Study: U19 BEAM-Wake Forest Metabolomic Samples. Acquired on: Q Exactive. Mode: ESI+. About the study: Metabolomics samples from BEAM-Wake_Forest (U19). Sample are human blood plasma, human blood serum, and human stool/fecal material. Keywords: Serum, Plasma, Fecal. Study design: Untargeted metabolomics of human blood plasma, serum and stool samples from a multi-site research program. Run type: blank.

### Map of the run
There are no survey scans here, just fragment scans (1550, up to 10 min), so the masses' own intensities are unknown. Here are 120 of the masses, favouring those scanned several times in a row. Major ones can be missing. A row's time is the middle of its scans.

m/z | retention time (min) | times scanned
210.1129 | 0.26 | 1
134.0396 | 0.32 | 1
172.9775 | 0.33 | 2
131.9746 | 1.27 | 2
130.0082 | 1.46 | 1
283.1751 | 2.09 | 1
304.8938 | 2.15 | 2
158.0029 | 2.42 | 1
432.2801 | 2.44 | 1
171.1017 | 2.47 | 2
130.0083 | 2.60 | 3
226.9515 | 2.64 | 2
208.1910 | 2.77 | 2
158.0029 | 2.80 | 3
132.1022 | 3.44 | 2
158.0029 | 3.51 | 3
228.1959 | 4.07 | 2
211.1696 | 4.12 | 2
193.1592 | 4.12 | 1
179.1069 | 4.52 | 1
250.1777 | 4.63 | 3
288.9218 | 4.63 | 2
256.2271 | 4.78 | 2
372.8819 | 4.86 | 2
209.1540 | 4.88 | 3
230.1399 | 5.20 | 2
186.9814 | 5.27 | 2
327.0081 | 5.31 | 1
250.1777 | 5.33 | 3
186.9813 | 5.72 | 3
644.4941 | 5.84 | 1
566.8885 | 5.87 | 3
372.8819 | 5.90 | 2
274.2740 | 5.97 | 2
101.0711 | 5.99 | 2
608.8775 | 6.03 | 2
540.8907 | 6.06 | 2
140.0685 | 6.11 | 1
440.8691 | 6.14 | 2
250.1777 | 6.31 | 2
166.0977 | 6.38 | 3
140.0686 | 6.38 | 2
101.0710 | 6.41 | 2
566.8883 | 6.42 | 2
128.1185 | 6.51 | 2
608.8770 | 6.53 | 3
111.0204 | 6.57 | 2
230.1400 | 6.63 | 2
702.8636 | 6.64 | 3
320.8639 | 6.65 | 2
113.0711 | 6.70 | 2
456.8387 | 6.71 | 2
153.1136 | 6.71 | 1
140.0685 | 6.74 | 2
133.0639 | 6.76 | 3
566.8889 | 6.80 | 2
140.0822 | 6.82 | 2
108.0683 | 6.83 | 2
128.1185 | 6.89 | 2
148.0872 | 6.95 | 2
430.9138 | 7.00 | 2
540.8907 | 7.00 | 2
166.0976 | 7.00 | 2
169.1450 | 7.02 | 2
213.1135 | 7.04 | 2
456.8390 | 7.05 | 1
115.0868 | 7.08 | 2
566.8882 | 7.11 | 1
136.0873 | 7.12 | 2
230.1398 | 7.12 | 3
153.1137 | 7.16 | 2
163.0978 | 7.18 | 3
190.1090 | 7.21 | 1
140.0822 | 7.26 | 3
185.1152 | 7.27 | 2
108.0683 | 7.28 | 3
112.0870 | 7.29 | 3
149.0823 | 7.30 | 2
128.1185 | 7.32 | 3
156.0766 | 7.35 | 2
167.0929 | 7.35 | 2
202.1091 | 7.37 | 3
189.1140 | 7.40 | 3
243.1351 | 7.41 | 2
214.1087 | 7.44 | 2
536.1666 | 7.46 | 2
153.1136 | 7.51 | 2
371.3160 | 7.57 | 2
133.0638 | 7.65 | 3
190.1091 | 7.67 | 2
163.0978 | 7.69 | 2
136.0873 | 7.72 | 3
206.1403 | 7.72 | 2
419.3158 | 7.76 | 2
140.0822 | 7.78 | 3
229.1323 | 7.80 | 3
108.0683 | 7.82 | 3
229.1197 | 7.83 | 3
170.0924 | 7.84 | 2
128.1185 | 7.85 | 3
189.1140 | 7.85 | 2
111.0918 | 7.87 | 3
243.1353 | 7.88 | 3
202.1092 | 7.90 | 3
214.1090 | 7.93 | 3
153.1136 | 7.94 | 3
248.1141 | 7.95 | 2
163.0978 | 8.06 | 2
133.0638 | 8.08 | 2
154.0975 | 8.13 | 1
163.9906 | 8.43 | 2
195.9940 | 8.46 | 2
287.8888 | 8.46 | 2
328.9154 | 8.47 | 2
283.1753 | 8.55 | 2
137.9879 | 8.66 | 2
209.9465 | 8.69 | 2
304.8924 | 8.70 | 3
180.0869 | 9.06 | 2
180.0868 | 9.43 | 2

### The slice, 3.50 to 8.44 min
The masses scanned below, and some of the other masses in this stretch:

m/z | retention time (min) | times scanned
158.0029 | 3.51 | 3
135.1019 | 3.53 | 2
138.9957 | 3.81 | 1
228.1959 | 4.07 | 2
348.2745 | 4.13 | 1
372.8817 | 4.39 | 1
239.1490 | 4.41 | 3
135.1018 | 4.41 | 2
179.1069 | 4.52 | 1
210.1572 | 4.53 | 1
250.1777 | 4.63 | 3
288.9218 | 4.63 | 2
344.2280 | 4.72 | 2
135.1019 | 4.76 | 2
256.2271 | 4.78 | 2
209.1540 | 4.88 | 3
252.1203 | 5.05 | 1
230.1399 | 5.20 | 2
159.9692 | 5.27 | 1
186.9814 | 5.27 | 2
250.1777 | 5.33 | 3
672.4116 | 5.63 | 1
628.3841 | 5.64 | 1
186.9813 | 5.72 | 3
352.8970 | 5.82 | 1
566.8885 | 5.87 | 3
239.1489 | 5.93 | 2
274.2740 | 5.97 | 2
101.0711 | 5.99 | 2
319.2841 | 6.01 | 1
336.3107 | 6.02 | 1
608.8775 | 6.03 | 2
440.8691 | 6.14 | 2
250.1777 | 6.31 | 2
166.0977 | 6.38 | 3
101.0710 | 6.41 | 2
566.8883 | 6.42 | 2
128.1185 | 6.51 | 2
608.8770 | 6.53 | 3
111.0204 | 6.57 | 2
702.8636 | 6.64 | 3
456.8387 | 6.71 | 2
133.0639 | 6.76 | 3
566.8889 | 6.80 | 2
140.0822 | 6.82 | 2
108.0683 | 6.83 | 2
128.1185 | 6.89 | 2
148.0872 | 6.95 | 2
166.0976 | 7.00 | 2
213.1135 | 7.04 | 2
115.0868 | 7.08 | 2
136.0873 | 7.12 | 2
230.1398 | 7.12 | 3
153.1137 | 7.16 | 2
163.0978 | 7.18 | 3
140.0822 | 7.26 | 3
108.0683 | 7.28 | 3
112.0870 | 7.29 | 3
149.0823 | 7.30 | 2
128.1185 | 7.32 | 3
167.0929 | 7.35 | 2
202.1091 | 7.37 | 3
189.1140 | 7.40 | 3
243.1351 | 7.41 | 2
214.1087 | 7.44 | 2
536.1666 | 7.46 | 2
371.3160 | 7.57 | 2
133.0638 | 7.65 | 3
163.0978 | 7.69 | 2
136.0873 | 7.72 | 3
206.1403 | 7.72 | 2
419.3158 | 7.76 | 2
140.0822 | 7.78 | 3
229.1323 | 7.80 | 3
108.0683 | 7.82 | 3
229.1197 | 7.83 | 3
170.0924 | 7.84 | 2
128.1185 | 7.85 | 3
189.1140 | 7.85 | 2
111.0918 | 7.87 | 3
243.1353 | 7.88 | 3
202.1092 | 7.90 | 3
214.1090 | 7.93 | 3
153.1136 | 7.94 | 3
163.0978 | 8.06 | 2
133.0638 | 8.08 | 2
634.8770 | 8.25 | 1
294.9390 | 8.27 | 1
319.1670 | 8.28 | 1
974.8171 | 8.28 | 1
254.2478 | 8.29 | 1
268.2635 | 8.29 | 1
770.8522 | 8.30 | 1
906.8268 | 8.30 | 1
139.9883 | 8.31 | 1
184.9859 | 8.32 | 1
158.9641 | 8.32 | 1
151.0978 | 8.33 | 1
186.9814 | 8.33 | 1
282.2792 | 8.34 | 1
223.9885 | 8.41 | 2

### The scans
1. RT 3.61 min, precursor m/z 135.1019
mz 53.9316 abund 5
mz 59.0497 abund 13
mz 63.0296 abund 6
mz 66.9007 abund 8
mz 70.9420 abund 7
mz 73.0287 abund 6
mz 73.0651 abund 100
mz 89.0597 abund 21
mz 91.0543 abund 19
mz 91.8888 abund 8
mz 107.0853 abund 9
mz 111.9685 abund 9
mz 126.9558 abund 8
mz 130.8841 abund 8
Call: [M+H]+ of C6H14O3; best candidate, uncertain: 2-(2-Ethoxyethoxy)ethanol, CCOCCOCCO. This spectrum alone may not be enough to confirm it. Estimated probability 0.58.
Peaks:
- 59.0497 C3H7O+
- 73.0287 C3H5O2+
- 73.0651 C4H9O+
- 89.0597 C4H9O2+
Ranked candidates for C6H14O3 [M+H]+:
- 2-(2-Ethoxyethoxy)ethanol, CCOCCOCCO: 0.58
- not listed: 0.42

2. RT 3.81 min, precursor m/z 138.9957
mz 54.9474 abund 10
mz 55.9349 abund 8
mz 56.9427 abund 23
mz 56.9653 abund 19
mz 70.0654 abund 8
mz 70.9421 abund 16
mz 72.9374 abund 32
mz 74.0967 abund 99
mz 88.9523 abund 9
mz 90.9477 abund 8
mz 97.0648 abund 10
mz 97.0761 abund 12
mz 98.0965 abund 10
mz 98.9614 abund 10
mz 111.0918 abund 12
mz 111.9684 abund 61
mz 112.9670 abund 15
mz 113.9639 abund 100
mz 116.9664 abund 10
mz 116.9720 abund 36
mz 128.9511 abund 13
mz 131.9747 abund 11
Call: Likely inorganic or metal-containing ion. Estimated probability 0.80.

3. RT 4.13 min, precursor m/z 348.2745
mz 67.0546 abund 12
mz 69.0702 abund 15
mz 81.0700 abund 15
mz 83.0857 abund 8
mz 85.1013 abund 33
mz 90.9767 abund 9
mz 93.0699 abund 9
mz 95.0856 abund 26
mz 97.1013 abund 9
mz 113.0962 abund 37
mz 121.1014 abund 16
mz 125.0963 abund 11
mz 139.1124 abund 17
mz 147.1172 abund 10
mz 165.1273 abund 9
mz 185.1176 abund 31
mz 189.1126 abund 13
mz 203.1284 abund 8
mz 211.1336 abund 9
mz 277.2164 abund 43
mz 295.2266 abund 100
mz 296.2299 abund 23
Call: Tentatively the lipid FA 18:1;O3 (C18H34O5, [M+NH4]+). Estimated probability 0.57.
Peaks:
- 67.0546 C5H7+
- 69.0702 C5H9+
- 81.0700 C6H9+
- 83.0857 C6H11+
- 85.1013 C6H13+
- 93.0699 C7H9+
- 95.0856 C7H11+
- 97.1013 C7H13+
- 113.0962 C7H13O+
- 121.1014 C9H13+
- 125.0963 C8H13O+
- 139.1124 C9H15O+
- 147.1172 C11H15+
- 165.1273 C11H17O+
- 185.1176 C10H17O3+
- 189.1126 C9H17O4+
- 203.1284 C10H19O4+
- 277.2164 C18H29O2+
- 295.2266 C18H31O3+

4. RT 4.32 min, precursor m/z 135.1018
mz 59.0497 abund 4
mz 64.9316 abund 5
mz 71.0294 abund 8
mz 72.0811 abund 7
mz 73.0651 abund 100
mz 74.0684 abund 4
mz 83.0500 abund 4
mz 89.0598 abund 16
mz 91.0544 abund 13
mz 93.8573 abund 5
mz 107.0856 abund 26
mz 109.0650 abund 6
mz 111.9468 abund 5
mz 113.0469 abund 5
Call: [M+H]+ of C6H14O3; best candidate, uncertain: 2-(2-Ethoxyethoxy)ethanol, CCOCCOCCO. This spectrum alone may not be enough to confirm it. Estimated probability 0.53.
Peaks:
- 59.0497 C3H7O+
- 73.0651 C4H9O+
- 83.0500 C5H7O+
- 89.0598 C4H9O2+
Ranked candidates for C6H14O3 [M+H]+:
- 2-(2-Ethoxyethoxy)ethanol, CCOCCOCCO: 0.53
- not listed: 0.47

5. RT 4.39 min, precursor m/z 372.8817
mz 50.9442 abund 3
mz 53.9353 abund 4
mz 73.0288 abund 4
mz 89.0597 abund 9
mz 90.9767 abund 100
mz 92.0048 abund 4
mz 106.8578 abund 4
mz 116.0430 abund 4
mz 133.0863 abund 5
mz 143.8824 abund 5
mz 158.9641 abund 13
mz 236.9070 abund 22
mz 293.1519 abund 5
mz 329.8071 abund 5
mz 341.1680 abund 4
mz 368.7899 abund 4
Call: Likely inorganic or metal-containing ion. Estimated probability 0.80.

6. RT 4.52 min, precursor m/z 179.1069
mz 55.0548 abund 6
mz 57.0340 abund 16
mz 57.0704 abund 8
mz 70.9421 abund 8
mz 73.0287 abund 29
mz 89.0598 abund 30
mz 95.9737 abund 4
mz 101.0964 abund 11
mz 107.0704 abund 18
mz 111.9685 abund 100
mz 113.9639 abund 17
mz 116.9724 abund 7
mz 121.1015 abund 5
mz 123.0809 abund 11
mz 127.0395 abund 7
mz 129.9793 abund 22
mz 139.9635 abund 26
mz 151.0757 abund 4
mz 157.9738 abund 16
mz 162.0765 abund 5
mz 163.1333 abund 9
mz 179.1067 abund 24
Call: Ion formula probably C11H15O2+. Much of the strong signal is not assigned to this ion.

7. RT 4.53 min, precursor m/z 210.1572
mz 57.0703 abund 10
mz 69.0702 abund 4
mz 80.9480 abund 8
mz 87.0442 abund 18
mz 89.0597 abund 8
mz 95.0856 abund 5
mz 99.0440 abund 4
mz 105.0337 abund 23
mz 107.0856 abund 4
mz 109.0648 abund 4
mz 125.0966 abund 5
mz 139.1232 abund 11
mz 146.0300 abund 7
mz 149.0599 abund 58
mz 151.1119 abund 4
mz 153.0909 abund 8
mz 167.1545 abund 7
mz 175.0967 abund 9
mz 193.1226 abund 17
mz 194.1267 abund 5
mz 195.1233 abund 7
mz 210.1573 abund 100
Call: Ion formula probably C13H21O2+. The selected precursor is its M+1 isotope peak.

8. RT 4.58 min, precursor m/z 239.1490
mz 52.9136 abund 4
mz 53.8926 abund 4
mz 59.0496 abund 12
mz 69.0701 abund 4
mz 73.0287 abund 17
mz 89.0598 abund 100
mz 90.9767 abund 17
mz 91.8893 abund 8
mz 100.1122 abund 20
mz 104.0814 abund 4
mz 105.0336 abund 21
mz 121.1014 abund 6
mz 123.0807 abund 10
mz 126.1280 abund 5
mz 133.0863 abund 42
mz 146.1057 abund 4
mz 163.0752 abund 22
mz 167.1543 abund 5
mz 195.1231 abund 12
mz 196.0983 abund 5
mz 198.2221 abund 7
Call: Likely formula C10H22O6 ([M+H]+, ion C10H23O6+). Estimated probability 0.95. Class: Organooxygen compounds.
Peaks:
- 59.0496 C3H7O+
- 69.0701 C5H9+
- 73.0287 C3H5O2+
- 89.0598 C4H9O2+
- 105.0336 C7H5O+
- 121.1014 C9H13+
- 123.0807 C8H11O+
- 133.0863 C6H13O3+
- 195.1231 C8H19O5+

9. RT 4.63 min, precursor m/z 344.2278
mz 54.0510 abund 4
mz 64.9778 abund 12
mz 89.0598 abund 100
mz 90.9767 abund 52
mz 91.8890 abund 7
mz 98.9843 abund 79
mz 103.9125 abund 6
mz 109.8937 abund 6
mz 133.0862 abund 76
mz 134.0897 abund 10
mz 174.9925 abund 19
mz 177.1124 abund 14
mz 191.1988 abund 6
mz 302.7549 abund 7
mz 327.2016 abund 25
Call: [M+NH4]+ of C14H30O8: heptaethylene glycol, OCCOCCOCCOCCOCCOCCOCCO. Estimated probability 0.95. Class: Organooxygen compounds.
Peaks:
- 89.0598 C4H9O2+
- 133.0862 C6H13O3+
- 177.1124 C8H17O4+
- 327.2016 C14H31O8+
Ranked candidates for C14H30O8 [M+NH4]+:
- heptaethylene glycol, OCCOCCOCCOCCOCCOCCOCCO: 0.95
- not listed: 0.05

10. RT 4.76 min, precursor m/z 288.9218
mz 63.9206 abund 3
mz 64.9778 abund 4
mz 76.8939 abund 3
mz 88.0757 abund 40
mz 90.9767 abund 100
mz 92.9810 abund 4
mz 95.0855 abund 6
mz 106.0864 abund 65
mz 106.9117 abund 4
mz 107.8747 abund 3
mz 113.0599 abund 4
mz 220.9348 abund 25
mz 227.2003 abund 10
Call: Likely inorganic or metal-containing ion. Estimated probability 0.80.

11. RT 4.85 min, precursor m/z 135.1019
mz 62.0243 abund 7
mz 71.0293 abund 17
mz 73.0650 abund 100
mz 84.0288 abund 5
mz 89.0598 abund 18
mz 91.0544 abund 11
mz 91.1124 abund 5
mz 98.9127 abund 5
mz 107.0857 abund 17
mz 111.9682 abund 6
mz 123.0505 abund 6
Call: Likely formula C6H14O3 ([M+H]+, ion C6H15O3+). Estimated probability 0.96. Class: Organooxygen compounds.
Peaks:
- 73.0650 C4H9O+
- 89.0598 C4H9O2+
Ranked candidates for C6H14O3 [M+H]+:
- 2-(2-Ethoxyethoxy)ethanol, CCOCCOCCO: 0.39
- not listed: 0.61

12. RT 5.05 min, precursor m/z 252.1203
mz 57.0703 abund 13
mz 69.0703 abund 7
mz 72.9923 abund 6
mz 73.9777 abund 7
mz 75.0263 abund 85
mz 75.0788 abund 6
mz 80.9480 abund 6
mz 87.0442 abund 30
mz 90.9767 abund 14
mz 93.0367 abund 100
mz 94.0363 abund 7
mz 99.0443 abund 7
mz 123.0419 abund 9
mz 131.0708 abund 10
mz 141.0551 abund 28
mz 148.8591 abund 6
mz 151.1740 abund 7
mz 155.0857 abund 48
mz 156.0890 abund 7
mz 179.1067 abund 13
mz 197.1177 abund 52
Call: Small ions: 141.0551 C7H9O3+, 131.0708 C6H11O3+, 99.0443 C5H7O2+, 87.0442 C4H7O2+, 72.9923 C2HO3+, 69.0703 C5H9+, 57.0703 C4H9+.

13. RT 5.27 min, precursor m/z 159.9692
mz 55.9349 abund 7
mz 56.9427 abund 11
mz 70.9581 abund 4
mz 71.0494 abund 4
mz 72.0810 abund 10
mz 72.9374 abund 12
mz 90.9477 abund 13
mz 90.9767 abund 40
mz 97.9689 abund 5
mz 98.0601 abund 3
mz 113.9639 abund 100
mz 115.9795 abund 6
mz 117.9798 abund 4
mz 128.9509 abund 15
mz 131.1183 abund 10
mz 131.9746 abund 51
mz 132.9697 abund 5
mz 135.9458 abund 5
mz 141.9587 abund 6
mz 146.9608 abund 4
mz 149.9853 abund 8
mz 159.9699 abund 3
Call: Likely inorganic or metal-containing ion. Estimated probability 0.80.

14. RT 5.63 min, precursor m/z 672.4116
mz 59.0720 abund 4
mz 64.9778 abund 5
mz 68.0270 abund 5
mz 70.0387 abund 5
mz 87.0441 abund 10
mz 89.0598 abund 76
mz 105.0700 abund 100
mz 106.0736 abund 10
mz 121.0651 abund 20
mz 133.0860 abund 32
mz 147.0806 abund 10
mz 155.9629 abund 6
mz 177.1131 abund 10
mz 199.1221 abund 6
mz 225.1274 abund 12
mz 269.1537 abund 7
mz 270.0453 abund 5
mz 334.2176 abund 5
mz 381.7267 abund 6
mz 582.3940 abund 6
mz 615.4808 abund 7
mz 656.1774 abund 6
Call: Small ions: 133.0860 C6H13O3+, 121.0651 C8H9O+, 105.0700 C8H9+, 89.0598 C4H9O2+, 87.0441 C4H7O2+.

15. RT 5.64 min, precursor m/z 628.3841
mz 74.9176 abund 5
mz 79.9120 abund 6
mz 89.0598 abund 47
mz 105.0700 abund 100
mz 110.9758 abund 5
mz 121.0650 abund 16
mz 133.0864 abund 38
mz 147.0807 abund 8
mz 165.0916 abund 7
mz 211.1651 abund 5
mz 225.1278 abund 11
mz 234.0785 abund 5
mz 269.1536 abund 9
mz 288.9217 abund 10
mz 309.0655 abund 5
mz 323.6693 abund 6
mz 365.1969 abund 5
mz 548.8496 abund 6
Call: Candidate ion formulas, none certain: C36H54NO8+ 0.46. Small ions: 165.0916 C10H13O2+, 133.0864 C6H13O3+, 121.0650 C8H9O+, 105.0700 C8H9+, 89.0598 C4H9O2+.

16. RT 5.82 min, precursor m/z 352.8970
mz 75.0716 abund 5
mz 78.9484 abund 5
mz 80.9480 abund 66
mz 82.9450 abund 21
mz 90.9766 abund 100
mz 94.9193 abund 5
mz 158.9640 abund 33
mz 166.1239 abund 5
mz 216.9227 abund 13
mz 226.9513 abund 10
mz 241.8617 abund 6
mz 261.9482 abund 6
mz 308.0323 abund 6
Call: Likely inorganic or metal-containing ion. Estimated probability 0.80.

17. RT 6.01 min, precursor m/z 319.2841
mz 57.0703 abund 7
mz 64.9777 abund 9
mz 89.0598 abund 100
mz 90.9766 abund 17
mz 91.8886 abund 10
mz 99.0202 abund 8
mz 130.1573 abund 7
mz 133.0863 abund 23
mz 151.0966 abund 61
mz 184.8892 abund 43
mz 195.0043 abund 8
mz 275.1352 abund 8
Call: [M+H]+ of C18H38O4; a weak lead is Triethylene Glycol Monododecyl Ether, CCCCCCCCCCCCOCCOCCOCCO or something close to it. Estimated probability 0.67.
Peaks:
- 57.0703 C4H9+
- 151.0966 C6H15O4+

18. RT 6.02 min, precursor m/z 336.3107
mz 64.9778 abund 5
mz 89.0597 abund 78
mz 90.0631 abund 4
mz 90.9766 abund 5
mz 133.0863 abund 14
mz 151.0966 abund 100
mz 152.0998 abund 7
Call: Appears at about the same time as scan 17, and the two masses fit one molecule, C18H38O4, as [M+H]+ there and [M+NH4]+ here. [M+NH4]+ of C18H38O4; probably Triethylene Glycol Monododecyl Ether, CCCCCCCCCCCCOCCOCCOCCO or a near isomer. Estimated probability 0.78.
Peaks:
- 151.0966 C6H15O4+

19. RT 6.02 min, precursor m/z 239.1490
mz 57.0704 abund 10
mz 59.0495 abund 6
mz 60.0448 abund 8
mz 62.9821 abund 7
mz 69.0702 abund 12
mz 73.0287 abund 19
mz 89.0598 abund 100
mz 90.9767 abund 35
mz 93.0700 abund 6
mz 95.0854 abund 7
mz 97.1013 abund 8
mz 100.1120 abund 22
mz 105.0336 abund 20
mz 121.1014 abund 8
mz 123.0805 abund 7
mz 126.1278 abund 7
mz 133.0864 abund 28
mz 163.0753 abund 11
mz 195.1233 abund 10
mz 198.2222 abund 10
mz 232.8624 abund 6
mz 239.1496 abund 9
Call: [M+H]+ of C10H22O6; a weak lead is pentaethylene glycol, OCCOCCOCCOCCOCCO or something close to it. Estimated probability 0.58.
Peaks:
- 57.0704 C4H9+
- 59.0495 C3H7O+
- 69.0702 C5H9+
- 73.0287 C3H5O2+
- 89.0598 C4H9O2+
- 93.0700 C7H9+
- 95.0854 C7H11+
- 97.1013 C7H13+
- 105.0336 C7H5O+
- 121.1014 C9H13+
- 123.0805 C8H11O+
- 133.0864 C6H13O3+
- 195.1233 C8H19O5+
- 239.1496 C10H23O6+ precursor
Ranked candidates for C10H22O6 [M+H]+:
- pentaethylene glycol, OCCOCCOCCOCCOCCO: 0.43
- not listed: 0.57

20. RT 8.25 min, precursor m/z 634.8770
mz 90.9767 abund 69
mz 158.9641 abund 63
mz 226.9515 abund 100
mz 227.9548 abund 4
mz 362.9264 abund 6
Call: Likely salt cluster ion. Estimated probability 0.80.

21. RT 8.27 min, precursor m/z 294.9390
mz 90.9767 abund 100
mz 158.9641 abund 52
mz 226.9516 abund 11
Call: Likely salt cluster ion. Estimated probability 0.80.

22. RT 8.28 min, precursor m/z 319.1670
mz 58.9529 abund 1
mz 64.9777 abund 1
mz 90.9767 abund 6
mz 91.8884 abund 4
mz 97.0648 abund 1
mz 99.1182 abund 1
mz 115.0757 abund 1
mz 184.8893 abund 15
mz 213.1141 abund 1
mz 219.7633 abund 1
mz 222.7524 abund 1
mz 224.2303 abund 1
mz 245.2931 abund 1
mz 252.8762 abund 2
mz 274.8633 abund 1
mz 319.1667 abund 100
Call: Small ions: 115.0757 C6H11O2+, 97.0648 C6H9O+.

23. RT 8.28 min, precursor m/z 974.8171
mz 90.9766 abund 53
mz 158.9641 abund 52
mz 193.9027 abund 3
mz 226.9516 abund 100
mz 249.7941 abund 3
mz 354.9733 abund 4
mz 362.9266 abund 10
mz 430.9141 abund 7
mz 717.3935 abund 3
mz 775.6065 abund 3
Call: Likely salt cluster ion. Estimated probability 0.88.

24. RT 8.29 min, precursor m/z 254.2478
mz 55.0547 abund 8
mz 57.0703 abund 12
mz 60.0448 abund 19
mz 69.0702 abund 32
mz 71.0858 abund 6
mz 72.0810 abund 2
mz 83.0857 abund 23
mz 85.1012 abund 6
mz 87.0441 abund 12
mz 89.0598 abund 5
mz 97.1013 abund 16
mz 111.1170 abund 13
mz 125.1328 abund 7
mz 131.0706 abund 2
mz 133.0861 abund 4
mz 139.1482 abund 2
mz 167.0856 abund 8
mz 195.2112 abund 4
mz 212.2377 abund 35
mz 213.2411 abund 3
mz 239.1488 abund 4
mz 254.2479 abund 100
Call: Likely formula C16H31NO ([M+H]+, ion C16H32NO+). Estimated probability 0.81.
Peaks:
- 55.0547 C4H7+
- 57.0703 C4H9+
- 60.0448 C2H6NO+
- 69.0702 C5H9+
- 71.0858 C5H11+
- 72.0810 C4H10N+
- 83.0857 C6H11+
- 85.1012 C6H13+
- 97.1013 C7H13+
- 111.1170 C8H15+
- 125.1328 C9H17+
- 139.1482 C10H19+
- 195.2112 C14H27+
- 212.2377 C14H30N+
- 254.2479 C16H32NO+ precursor

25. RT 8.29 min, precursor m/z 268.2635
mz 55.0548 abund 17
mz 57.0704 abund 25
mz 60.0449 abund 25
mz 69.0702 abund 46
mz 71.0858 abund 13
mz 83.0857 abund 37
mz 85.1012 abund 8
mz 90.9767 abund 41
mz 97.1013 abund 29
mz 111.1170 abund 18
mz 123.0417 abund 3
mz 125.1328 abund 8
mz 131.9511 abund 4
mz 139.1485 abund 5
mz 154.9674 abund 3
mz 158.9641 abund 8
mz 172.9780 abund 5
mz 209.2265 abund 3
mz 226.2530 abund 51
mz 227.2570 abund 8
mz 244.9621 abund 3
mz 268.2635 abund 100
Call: Ion formula probably C17H34NO+. Estimated probability 0.88.
Peaks:
- 55.0548 C4H7+
- 57.0704 C4H9+
- 60.0449 C2H6NO+
- 69.0702 C5H9+
- 71.0858 C5H11+
- 83.0857 C6H11+
- 85.1012 C6H13+
- 97.1013 C7H13+
- 111.1170 C8H15+
- 125.1328 C9H17+
- 139.1485 C10H19+
- 209.2265 C15H29+
- 226.2530 C15H32N+
- 268.2635 C17H34NO+ precursor

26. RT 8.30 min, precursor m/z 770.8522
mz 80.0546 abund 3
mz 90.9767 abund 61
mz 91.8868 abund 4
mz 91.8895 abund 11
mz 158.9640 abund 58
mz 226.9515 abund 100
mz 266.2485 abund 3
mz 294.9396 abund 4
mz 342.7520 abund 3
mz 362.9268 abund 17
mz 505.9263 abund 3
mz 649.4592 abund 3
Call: Likely salt cluster ion. This scan alone may not settle the call. Estimated probability 0.83.

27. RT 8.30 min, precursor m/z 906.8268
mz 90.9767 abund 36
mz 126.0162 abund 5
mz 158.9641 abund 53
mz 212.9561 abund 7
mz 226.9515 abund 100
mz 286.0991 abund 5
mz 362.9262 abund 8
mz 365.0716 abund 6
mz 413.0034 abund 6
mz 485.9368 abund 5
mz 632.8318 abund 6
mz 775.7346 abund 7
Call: Likely salt cluster ion. This scan alone may not settle the call. Estimated probability 0.70.

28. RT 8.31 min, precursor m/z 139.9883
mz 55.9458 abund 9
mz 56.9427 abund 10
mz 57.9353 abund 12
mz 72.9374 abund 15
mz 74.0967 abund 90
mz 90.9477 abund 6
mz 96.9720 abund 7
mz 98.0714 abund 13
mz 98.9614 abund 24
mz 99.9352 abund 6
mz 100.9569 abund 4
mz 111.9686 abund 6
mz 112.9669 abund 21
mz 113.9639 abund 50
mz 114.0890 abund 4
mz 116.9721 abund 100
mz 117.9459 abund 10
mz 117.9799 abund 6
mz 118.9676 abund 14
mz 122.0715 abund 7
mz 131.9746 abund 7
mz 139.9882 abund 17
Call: Likely inorganic or metal-containing ion. Estimated probability 0.80.

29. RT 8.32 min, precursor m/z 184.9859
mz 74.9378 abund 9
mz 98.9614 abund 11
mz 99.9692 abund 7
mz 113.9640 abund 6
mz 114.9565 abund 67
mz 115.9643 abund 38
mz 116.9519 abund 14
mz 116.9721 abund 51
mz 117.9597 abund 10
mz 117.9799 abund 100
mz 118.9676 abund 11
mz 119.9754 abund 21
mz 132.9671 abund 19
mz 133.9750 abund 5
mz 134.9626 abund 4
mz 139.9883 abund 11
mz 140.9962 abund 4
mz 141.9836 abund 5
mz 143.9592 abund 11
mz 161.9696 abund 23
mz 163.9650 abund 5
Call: Likely inorganic or metal-containing ion. Estimated probability 0.80.

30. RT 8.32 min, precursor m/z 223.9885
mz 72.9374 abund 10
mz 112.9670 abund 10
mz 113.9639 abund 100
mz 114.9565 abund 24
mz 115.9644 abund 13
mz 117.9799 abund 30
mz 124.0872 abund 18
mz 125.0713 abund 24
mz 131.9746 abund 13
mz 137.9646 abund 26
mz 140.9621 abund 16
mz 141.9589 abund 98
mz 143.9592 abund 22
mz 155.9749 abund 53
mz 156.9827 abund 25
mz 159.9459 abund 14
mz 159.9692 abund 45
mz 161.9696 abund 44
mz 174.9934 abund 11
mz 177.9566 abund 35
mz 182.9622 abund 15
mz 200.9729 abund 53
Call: Likely inorganic or metal-containing ion. Estimated probability 0.80.

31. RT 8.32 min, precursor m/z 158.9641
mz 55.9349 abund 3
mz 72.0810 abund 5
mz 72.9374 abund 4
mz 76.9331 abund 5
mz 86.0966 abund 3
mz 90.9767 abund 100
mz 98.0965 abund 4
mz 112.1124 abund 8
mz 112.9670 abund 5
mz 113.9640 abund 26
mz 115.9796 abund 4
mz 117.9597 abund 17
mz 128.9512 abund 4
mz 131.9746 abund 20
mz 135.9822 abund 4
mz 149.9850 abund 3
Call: Likely salt cluster ion. Estimated probability 0.80.

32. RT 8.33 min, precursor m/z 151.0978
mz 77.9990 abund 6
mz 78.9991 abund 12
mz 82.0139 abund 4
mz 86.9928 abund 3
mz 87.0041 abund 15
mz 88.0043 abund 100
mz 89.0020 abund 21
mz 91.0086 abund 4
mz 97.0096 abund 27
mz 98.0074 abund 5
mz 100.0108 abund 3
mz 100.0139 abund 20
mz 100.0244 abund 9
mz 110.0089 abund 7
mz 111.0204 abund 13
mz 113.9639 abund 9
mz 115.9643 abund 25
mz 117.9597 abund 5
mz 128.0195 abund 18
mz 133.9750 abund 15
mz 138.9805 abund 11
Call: Ion formula probably C7H11N4+. Another ion of the same compound would help confirm this. Much of the strong signal is not assigned to this ion.

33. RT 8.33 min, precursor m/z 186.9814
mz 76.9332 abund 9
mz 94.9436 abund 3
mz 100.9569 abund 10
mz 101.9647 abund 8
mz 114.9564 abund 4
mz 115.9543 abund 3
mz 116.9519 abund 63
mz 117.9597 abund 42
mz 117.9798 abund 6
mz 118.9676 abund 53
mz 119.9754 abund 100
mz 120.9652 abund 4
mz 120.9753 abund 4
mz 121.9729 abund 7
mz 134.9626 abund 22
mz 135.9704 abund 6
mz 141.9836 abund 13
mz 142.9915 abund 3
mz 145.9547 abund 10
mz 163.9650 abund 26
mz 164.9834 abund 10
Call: Likely inorganic or metal-containing ion. Estimated probability 0.80.

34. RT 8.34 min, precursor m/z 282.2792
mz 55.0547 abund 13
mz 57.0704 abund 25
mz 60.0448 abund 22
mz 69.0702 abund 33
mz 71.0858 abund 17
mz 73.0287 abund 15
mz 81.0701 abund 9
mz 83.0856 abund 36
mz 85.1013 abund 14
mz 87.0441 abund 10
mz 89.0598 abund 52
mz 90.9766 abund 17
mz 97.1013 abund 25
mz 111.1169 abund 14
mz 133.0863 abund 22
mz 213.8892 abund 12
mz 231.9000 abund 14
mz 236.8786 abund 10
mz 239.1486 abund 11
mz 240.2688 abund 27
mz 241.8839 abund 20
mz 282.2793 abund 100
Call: The ion is C18H36NO+. Estimated probability 1.00.
Peaks:
- 55.0547 C4H7+
- 57.0704 C4H9+
- 60.0448 C2H6NO+
- 69.0702 C5H9+
- 71.0858 C5H11+
- 81.0701 C6H9+
- 83.0856 C6H11+
- 85.1013 C6H13+
- 97.1013 C7H13+
- 111.1169 C8H15+
- 240.2688 C16H34N+
- 282.2793 C18H36NO+ precursor
Ranked candidates:
- N-[(2S,3R)-3-hydroxyhexadecan-2-yl]acetamide, CCCCCCCCCCCCCC(O)C(C)NC(C)=O as [M+H-H2O]+: 0.25
- N-[(E)-hexadec-2-enyl]acetamide, CCCCCCCCCCCCCC=CCNC(C)=O as [M+H]+: 0.04
- not listed: 0.71

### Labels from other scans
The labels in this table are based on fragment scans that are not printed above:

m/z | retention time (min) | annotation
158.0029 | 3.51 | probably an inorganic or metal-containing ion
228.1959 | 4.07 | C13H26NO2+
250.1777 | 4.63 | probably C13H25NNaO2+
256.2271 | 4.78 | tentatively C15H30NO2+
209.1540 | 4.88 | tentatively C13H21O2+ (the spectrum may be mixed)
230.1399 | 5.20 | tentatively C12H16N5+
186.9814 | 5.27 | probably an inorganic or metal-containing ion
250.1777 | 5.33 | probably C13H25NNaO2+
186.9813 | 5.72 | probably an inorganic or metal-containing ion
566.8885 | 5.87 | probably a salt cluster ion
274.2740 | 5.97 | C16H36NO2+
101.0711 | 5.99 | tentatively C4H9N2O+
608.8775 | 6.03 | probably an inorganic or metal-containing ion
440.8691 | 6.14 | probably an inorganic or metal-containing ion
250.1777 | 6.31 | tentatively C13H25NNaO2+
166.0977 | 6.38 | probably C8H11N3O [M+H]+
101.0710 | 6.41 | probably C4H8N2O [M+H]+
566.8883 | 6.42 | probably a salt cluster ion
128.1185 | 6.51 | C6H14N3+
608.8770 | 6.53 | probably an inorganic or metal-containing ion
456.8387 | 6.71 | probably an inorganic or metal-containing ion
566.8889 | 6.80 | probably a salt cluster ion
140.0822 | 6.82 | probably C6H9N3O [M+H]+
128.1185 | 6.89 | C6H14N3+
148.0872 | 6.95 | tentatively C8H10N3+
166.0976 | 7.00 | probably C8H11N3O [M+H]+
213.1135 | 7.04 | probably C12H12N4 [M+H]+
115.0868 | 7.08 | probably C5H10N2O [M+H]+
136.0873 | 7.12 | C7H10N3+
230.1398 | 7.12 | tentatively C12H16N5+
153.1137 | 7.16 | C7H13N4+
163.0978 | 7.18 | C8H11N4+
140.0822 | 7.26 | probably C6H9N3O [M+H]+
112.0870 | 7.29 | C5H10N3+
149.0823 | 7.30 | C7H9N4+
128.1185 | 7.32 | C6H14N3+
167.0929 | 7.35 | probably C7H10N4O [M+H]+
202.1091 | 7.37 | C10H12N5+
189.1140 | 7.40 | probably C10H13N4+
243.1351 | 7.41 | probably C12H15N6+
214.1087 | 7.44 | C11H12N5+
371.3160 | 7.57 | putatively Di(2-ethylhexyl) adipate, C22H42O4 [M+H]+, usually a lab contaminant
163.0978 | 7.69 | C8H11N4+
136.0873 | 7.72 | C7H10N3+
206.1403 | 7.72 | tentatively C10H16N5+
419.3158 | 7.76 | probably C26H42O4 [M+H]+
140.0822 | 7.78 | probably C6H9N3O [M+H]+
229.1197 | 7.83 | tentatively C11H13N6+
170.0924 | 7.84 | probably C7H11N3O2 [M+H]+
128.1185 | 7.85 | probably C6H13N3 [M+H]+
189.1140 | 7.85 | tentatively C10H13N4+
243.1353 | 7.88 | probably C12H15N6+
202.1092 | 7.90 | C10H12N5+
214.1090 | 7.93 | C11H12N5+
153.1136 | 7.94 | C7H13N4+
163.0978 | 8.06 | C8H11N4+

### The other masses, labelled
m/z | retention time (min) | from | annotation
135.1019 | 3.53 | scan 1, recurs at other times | tentatively 2-(2-Ethoxyethoxy)ethanol, C6H14O3 [M+H]+, usually a lab contaminant (perhaps background, or a peak's tail)
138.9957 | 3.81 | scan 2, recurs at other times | probably an inorganic or metal-containing ion (perhaps background, or a peak's tail)
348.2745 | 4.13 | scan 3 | tentatively FA 18:1;O3, C18H34O5 [M+NH4]+
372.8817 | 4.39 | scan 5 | probably an inorganic or metal-containing ion
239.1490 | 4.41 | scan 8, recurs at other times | probably C10H22O6 [M+H]+ (perhaps background, or a peak's tail)
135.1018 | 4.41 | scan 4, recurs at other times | tentatively 2-(2-Ethoxyethoxy)ethanol, C6H14O3 [M+H]+, usually a lab contaminant (perhaps background, or a peak's tail)
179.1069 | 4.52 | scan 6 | tentatively C11H15O2+ (the spectrum may be mixed)
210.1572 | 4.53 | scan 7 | perhaps an isotope peak of C13H21O2+
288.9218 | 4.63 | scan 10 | probably an inorganic or metal-containing ion
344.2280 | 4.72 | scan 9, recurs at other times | heptaethylene glycol, C14H30O8 [M+NH4]+, usually a lab contaminant (perhaps background, or a peak's tail)
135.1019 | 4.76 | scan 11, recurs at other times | probably C6H14O3 [M+H]+ (perhaps background, or a peak's tail)
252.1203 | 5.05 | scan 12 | unassigned
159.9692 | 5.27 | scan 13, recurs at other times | probably an inorganic or metal-containing ion (perhaps background, or a peak's tail)
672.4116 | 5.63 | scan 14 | unassigned
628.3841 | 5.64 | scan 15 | unassigned
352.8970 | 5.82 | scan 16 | probably an inorganic or metal-containing ion
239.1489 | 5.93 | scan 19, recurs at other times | tentatively pentaethylene glycol or an isomer, C10H22O6 [M+H]+, usually a lab contaminant (perhaps background, or a peak's tail)
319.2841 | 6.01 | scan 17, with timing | probably [M+H]+ of the molecule that gives 336.3107 (likely Triethylene Glycol Monododecyl Ether or an isomer), usually a lab contaminant
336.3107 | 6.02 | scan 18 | likely Triethylene Glycol Monododecyl Ether or an isomer, C18H38O4 [M+NH4]+, usually a lab contaminant
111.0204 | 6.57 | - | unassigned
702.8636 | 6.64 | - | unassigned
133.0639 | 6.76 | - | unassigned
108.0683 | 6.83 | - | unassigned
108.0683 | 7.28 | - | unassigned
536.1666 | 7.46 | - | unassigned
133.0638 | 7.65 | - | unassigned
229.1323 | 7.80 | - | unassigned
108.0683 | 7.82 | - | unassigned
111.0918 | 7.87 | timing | probably [M+H-NH3]+ of the molecule that gives 128.1185 (C6H13N3)
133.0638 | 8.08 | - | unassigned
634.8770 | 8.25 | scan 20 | probably a salt cluster ion
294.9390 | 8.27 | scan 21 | probably a salt cluster ion
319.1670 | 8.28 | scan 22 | unassigned
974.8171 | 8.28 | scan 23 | probably a salt cluster ion
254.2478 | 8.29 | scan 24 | probably C16H31NO [M+H]+
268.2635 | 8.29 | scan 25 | tentatively C17H34NO+
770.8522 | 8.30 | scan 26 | probably a salt cluster ion
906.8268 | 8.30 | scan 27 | probably a salt cluster ion
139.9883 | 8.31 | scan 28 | probably an inorganic or metal-containing ion
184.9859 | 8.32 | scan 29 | probably an inorganic or metal-containing ion
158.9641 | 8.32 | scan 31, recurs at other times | probably a salt cluster ion (perhaps background, or a peak's tail)
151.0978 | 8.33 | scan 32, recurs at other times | tentatively C7H11N4+ (the spectrum may be mixed) (perhaps background, or a peak's tail)
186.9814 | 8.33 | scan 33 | probably an inorganic or metal-containing ion
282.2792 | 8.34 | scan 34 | C18H36NO+
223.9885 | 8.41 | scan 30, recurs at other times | probably an inorganic or metal-containing ion (perhaps background, or a peak's tail)

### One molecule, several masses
- At 6.02 min, 2 masses probably come from one molecule, likely Triethylene Glycol Monododecyl Ether or an isomer (C18H38O4), usually a lab contaminant: 336.3107 [M+NH4]+ and 319.2841 [M+H]+.
- At 7.85 min, 2 masses probably come from one molecule, C6H13N3: 128.1185 [M+H]+ and 111.0918 [M+H-NH3]+.